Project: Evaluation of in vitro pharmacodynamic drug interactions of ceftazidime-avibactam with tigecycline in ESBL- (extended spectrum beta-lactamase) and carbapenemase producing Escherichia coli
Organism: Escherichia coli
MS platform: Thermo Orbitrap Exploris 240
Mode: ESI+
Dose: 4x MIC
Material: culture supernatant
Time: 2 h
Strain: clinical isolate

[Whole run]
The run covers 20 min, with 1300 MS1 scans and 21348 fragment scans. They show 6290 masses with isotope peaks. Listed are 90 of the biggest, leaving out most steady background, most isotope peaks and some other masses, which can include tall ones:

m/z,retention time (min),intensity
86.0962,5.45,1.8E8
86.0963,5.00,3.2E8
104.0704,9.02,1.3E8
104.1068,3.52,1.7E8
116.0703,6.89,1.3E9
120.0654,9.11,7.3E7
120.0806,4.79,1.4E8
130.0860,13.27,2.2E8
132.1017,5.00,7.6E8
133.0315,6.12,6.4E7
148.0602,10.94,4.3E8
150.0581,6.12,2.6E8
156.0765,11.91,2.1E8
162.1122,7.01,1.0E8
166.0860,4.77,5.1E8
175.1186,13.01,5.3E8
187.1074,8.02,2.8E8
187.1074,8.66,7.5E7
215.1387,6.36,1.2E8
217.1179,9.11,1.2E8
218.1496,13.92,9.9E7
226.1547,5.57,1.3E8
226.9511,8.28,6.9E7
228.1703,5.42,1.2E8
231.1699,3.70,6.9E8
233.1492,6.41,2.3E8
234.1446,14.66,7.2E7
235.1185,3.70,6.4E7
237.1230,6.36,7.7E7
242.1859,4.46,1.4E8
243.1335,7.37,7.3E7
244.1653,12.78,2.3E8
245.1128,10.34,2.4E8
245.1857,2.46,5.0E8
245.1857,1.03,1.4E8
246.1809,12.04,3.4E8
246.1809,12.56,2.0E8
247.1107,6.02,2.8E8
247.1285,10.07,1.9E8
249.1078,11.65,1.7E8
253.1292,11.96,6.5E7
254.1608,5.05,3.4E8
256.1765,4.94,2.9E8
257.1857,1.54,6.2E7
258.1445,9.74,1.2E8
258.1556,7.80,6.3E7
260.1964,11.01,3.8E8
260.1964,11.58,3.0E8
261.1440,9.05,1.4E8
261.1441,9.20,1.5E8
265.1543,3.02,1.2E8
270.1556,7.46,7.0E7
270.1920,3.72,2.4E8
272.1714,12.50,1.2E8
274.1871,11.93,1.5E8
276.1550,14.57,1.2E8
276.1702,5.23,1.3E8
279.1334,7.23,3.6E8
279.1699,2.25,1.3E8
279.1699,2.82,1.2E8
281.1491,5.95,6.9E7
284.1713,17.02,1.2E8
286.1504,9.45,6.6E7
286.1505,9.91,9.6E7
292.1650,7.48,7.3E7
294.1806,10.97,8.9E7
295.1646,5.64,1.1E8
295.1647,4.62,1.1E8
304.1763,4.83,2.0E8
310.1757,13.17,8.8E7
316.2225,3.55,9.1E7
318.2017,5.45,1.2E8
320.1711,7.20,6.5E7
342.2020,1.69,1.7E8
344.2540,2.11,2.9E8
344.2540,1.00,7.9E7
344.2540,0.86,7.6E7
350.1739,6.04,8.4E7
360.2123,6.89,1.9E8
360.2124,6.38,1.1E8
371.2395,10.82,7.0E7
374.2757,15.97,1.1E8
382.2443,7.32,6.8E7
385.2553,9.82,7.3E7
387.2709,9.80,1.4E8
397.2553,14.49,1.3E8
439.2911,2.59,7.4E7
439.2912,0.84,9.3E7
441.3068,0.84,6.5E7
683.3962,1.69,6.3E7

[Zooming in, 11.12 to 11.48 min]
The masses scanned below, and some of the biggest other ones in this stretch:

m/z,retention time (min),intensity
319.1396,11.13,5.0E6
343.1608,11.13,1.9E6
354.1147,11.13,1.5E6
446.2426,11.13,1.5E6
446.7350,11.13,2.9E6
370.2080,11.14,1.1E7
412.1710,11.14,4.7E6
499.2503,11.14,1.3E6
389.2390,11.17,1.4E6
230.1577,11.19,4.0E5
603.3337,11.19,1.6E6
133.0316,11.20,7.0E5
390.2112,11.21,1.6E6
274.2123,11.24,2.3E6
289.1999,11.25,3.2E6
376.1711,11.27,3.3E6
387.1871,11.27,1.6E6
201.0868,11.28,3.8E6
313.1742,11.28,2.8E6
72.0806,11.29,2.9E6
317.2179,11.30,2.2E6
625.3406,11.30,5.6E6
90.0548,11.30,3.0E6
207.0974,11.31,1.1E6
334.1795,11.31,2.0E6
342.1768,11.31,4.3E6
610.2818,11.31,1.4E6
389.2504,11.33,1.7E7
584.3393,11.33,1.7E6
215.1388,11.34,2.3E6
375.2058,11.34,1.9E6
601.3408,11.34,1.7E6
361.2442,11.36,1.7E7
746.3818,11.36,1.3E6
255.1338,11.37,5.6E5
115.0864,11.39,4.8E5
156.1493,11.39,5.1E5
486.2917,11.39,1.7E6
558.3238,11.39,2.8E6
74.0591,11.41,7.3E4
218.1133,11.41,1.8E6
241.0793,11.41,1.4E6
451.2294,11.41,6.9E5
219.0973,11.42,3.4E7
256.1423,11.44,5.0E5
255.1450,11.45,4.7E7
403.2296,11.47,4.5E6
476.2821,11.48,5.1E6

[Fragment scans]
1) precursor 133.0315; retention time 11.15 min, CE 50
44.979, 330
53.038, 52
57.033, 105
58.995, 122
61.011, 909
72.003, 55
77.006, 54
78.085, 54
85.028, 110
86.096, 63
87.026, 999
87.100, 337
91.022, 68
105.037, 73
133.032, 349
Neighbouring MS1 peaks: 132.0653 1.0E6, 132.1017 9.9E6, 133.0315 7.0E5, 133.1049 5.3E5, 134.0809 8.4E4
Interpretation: Likely formula C5H8O2S ([M+H]+, ion C5H9O2S+).
Ranked candidates for C5H8O2S [M+H]+:
19% 3-methylsulfanyloxolan-2-one, CSC1CCOC1=O
81% something else
Assigned peaks:
133.032: C5H9O2S+ precursor
105.037: C4H9OS+ (CO lost)
91.022: C3H7OS+ (C2H2O lost)
87.026: C4H7S+ (CH2O2 lost)
85.028: C4H5O2+ (CH4S lost)
77.006: C2H5OS+ (C3H4O lost)
61.011: C2H5S+ (C3H4O2 lost)
58.995: C2H3S+ (C3H6O2 lost)
57.033: C3H5O+ (C2H4OS lost)
53.038: C4H5+ (CH4O2S lost)
44.979: CHS+ (C4H8O2 lost)

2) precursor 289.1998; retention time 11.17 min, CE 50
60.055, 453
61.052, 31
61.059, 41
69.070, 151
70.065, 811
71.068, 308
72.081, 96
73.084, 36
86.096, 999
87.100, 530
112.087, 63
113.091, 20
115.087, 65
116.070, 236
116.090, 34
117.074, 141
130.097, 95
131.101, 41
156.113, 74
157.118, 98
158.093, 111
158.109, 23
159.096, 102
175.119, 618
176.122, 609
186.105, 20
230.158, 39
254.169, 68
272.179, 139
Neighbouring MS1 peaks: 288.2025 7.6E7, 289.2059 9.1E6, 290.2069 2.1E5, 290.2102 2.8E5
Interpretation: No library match. No formula scored well. Small ions: 158.093 C6H12N3O2+, 156.113 C7H14N3O+, 130.097 C5H12N3O+, 115.087 C5H11N2O+, 112.087 C5H10N3+, 86.096 C5H12N+, 72.081 C4H10N+, 70.065 C4H8N+, 69.070 C5H9+. The spectrum may be mixed.

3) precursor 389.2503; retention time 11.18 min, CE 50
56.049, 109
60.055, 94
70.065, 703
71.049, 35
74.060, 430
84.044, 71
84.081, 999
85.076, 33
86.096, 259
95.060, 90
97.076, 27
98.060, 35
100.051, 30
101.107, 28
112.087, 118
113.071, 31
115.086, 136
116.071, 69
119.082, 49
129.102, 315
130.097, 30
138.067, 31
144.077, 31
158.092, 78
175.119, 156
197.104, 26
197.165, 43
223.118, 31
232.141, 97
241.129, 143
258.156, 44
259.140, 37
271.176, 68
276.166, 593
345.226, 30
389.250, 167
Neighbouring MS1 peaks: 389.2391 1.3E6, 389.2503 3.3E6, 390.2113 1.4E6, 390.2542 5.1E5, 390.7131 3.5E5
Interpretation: Tentatively threonylisoleucylarginine, CCC(C)C(NC(=O)C(N)C(C)O)C(=O)NC(CCCN=C(N)N)C(=O)O or a related isomer (C16H32N6O5, [M+H]+).
Assigned peaks:
389.250: C16H33N6O5+ precursor
276.166: C10H22N5O4+
271.176: C12H23N4O3+
258.156: C10H20N5O3+
241.129: C10H17N4O3+
232.141: C8H18N5O3+
197.165: C11H21N2O+
175.119: C6H15N4O2+
158.092: C6H12N3O2+
129.102: C6H13N2O+
119.082: C4H11N2O2+
116.071: C5H10NO2+
115.086: C5H11N2O+
112.087: C5H10N3+
95.060: C5H7N2+
86.096: C5H12N+
84.081: C5H10N+
84.044: C4H6NO+
74.060: C3H8NO+
70.065: C4H8N+
56.049: C3H6N+

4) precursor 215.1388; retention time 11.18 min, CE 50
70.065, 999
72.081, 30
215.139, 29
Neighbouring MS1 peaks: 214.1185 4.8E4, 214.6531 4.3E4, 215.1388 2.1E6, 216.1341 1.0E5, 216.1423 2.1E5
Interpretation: [M+H]+ of C10H18N2O3; probably H-Pro-Val-OH, CC(C)C(NC(=O)C1CCCN1)C(=O)O or a near isomer.
Assigned peaks:
215.139: C10H19N2O3+ precursor
70.065: C4H8N+

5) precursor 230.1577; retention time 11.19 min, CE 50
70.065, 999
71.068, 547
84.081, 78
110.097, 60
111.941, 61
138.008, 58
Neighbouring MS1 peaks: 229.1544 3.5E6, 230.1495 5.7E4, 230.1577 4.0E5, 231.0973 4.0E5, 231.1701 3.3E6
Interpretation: The ion is C11H21N2O3+. What was isolated is the M+1 isotope of that ion.

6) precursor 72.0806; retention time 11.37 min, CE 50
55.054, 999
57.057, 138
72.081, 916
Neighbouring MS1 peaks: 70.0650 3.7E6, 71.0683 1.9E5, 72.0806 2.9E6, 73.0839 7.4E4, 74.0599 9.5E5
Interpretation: The ion is C4H10N+. Possibly formed in the source.
Assigned peaks:
72.081: C4H10N+ precursor
55.054: C4H7+ (NH3 lost)

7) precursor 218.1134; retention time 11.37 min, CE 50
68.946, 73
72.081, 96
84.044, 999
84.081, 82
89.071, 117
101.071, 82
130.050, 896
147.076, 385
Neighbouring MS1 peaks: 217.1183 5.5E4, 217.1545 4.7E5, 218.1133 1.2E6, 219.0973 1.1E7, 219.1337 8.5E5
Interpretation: [M+H]+ of C8H15N3O4; probably Alanyl-l-glutamine, CC(N)C(=O)NC(CCC(N)=O)C(=O)O or a near isomer.
Assigned peaks:
147.076: C5H11N2O3+ (C3H5NO lost)
130.050: C5H8NO3+ (C3H8N2O lost)
101.071: C4H9N2O+
89.071: C3H9N2O+
84.081: C5H10N+
84.044: C4H6NO+
72.081: C4H10N+

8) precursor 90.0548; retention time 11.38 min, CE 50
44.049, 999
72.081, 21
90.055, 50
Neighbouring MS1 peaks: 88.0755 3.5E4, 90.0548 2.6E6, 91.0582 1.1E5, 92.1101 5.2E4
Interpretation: Likely formula C3H7NO2 ([M+H]+, ion C3H8NO2+).
Ranked candidates for C3H7NO2 [M+H]+:
26% Alanine, CC(N)C(=O)O
13% Sarcosine, CNCC(=O)O
61% something else
Assigned peaks:
90.055: C3H8NO2+ precursor
44.049: C2H6N+ (CH2O2 lost)

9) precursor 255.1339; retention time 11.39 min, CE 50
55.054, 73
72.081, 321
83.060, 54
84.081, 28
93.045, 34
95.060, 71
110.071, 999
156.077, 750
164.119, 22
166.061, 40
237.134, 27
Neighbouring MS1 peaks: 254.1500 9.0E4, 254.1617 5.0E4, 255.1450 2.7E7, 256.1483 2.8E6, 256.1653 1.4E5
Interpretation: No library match. No formula scored well. Small ions: 110.071 C5H8N3+, 95.060 C5H7N2+, 83.060 C4H7N2+, 72.081 C4H10N+, 55.054 C4H7+. The spectrum may be mixed.

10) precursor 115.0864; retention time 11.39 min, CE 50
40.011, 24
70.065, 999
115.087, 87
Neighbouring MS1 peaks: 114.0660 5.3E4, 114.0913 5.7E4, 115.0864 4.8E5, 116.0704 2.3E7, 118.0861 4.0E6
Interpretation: The ion is C5H11N2O+. This scan alone may not settle the call.
Assigned peaks:
115.087: C5H11N2O+ precursor
70.065: C4H8N+ (CH3NO lost)

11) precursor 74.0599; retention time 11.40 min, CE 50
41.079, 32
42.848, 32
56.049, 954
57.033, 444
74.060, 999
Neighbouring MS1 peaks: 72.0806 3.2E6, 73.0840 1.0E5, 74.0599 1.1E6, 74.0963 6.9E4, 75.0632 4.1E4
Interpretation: Likely formula C3H7NO ([M+H]+, ion C3H8NO+).
Ranked candidates for C3H7NO [M+H]+:
39% Aminoacetone, CC(=O)CN
9% Propanamide, CCC(N)=O
3% 2-aminoprop-2-en-1-ol, C=C(N)CO
49% something else
Assigned peaks:
74.060: C3H8NO+ precursor
57.033: C3H5O+ (NH3 lost)
56.049: C3H6N+ (H2O lost)

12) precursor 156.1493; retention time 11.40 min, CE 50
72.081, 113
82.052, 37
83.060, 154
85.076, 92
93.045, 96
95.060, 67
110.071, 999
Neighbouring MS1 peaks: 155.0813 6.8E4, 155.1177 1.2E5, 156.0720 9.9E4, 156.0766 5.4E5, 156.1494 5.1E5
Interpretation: Likely formula C8H17N3 ([M+H]+, ion C8H18N3+). Some main peaks are unassigned, so the spectrum may be mixed. The spectrum may be mixed.

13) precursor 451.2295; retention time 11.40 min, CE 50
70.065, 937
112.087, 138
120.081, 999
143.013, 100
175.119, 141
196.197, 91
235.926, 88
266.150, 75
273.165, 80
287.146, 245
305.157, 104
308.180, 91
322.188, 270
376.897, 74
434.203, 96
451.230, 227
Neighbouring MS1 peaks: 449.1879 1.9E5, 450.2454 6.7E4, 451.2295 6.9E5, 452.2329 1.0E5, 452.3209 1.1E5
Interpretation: Tentatively Arg-Phe-Glu, NC(N)=NCCCC(N)C(=O)NC(Cc1ccccc1)C(=O)NC(CCC(=O)O)C(=O)O or a related isomer (C20H30N6O6, [M+H]+).
Ranked candidates for C20H30N6O6 [M+H]+:
6% Arg-Phe-Glu, NC(N)=NCCCC(N)C(=O)NC(Cc1ccccc1)C(=O)NC(CCC(=O)O)C(=O)O
4% Phe-Arg-Glu, NC(N)=NCCCC(NC(=O)C(N)Cc1ccccc1)C(=O)NC(CCC(=O)O)C(=O)O
90% something else
Assigned peaks:
451.230: C20H31N6O6+ precursor
434.203: C20H28N5O6+ (NH3 lost)
322.188: C15H24N5O3+
305.157: C10H21N6O5+
287.146: C10H19N6O4+
266.150: C13H20N3O3+
175.119: C6H15N4O2+
120.081: C8H10N+
112.087: C5H10N3+
70.065: C4H8N+

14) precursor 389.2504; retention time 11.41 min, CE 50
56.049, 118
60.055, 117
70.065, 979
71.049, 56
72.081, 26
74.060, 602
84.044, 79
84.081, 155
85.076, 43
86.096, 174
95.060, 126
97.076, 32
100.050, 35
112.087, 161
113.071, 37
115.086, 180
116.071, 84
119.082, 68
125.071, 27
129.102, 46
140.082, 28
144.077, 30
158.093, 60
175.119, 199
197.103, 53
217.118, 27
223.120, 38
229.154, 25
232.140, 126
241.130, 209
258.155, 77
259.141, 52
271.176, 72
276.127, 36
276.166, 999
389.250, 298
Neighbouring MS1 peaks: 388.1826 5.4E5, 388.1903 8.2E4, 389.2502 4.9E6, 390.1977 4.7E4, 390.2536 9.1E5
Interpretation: Tentatively threonylisoleucylarginine, CCC(C)C(NC(=O)C(N)C(C)O)C(=O)NC(CCCN=C(N)N)C(=O)O or a related isomer (C16H32N6O5, [M+H]+). Likely class: Polypeptides.
Assigned peaks:
389.250: C16H33N6O5+ precursor
276.166: C10H22N5O4+
271.176: C12H23N4O3+
259.141: C10H19N4O4+
258.155: C10H20N5O3+
241.130: C10H17N4O3+
232.140: C8H18N5O3+
197.103: C8H13N4O2+
175.119: C6H15N4O2+
158.093: C6H12N3O2+
129.102: C6H13N2O+
119.082: C4H11N2O2+
116.071: C5H10NO2+
115.086: C5H11N2O+
112.087: C5H10N3+
95.060: C5H7N2+
86.096: C5H12N+
85.076: C4H9N2+
84.081: C5H10N+
84.044: C4H6NO+
74.060: C3H8NO+
71.049: C4H7O+
70.065: C4H8N+
56.049: C3H6N+

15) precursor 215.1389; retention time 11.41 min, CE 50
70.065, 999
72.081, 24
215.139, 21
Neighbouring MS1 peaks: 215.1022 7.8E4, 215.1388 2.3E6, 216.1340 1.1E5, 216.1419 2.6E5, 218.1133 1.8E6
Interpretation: [M+H]+ of C10H18N2O3; probably H-Pro-Val-OH, CC(C)C(NC(=O)C1CCCN1)C(=O)O or a near isomer. Likely class: Carboxylic acids and derivatives.
Assigned peaks:
215.139: C10H19N2O3+ precursor
70.065: C4H8N+

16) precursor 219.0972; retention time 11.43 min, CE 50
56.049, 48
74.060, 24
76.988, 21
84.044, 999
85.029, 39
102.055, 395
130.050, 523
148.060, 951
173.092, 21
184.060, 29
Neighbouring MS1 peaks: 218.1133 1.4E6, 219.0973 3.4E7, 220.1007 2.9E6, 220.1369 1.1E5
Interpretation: [M+H]+ of C8H14N2O5; probably Alanine glutamate, CC(N)C(=O)NC(CCC(=O)O)C(=O)O or a near isomer.
Assigned peaks:
148.060: C5H10NO4+ (C3H5NO lost)
130.050: C5H8NO3+ (C3H7NO2 lost)
102.055: C4H8NO2+
84.044: C4H6NO+
56.049: C3H6N+

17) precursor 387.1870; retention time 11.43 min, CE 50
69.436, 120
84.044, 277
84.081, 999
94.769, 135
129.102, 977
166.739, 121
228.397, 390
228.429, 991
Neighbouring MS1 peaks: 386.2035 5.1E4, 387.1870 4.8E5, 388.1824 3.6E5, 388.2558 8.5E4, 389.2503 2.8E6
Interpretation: Likely formula C16H28N4O8 ([M+H-H2O]+, ion C16H27N4O7+).
Ranked candidates:
7% NCCCCC(NC(=O)C1CCC(=O)N1)C(=O)NC(CCC(=O)O)C(=O)O as [M+H]+ (in silico)
4% PyroGlu-Glu-Lys, NCCCCC(NC(=O)C(CCC(=O)O)NC(=O)C1CCC(=O)N1)C(=O)O as [M+H]+
3% Glu-Lys-Glu, NCCCCC(NC(=O)C(N)CCC(=O)O)C(=O)NC(CCC(=O)O)C(=O)O as [M+H-H2O]+
86% something else
Assigned peaks:
129.102: C6H13N2O+
84.081: C5H10N+
84.044: C4H6NO+

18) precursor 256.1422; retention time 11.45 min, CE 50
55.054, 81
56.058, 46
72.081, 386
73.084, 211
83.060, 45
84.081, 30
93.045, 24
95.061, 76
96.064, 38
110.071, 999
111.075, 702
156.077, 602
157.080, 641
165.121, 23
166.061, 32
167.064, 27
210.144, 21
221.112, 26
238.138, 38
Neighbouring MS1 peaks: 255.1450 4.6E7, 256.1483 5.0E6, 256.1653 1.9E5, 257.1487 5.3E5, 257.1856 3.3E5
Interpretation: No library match. No formula scored well. Small ions: 156.077 C6H10N3O2+, 110.071 C5H8N3+, 95.061 C5H7N2+, 72.081 C4H10N+, 55.054 C4H7+. The spectrum may be mixed.

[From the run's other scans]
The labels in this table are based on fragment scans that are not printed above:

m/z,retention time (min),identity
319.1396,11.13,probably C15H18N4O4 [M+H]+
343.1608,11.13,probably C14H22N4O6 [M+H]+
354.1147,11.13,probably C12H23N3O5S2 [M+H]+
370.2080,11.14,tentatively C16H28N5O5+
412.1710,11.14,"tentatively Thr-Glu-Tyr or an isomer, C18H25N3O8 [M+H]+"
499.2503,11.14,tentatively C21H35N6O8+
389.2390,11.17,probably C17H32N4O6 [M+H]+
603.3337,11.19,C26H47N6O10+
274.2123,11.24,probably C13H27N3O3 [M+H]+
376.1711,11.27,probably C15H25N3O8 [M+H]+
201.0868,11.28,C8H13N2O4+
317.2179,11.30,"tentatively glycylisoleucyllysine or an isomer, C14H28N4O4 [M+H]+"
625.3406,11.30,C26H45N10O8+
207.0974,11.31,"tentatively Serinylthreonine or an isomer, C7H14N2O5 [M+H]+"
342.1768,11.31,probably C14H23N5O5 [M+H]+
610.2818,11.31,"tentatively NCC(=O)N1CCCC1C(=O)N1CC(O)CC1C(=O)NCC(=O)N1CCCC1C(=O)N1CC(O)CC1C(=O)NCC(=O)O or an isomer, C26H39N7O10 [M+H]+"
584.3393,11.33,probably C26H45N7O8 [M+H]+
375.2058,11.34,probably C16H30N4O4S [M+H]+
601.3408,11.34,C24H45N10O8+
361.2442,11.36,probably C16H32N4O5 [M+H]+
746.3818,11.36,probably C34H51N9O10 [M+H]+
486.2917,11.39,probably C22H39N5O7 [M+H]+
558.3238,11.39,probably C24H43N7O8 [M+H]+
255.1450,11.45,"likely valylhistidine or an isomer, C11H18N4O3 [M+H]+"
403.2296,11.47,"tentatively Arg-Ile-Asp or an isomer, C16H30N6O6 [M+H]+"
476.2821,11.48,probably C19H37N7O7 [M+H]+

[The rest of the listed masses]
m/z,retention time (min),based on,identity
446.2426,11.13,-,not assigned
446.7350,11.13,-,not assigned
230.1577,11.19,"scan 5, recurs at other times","perhaps an isotope peak of C11H21N2O3+ (perhaps background, or a peak's tail)"
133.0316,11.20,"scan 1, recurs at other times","probably C5H8O2S [M+H]+ (perhaps background, or a peak's tail)"
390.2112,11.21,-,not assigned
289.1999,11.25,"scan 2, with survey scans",probably an isotope peak of 288.2025
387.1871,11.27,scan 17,probably C16H28N4O8 [M+H-H2O]+
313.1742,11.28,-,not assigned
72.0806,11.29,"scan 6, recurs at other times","C4H10N+ (perhaps background, or a peak's tail)"
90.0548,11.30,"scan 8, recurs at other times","probably C3H7NO2 [M+H]+ (perhaps background, or a peak's tail)"
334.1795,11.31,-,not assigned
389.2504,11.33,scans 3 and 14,"tentatively threonylisoleucylarginine or an isomer, C16H32N6O5 [M+H]+"
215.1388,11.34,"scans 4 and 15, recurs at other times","likely H-Pro-Val-OH or an isomer, C10H18N2O3 [M+H]+ (perhaps background, or a peak's tail)"
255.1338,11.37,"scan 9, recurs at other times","not assigned (perhaps background, or a peak's tail)"
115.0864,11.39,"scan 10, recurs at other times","probably C5H11N2O+ (perhaps background, or a peak's tail)"
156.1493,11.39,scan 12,probably C8H17N3 [M+H]+ (the spectrum may be mixed)
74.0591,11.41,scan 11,probably C3H7NO [M+H]+
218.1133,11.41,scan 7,"likely Alanyl-l-glutamine or an isomer, C8H15N3O4 [M+H]+"
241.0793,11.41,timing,probably [M+Na]+ of the molecule that gives 219.0973 (likely Alanine glutamate or an isomer)
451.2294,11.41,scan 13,"tentatively Arg-Phe-Glu or an isomer, C20H30N6O6 [M+H]+"
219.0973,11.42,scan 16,"likely Alanine glutamate or an isomer, C8H14N2O5 [M+H]+"
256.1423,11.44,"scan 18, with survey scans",probably an isotope peak of 255.1450

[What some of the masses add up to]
- At 11.42 min, 2 masses probably come from one molecule, likely Alanine glutamate or an isomer (C8H14N2O5): 219.0973 [M+H]+ and 241.0793 [M+Na]+.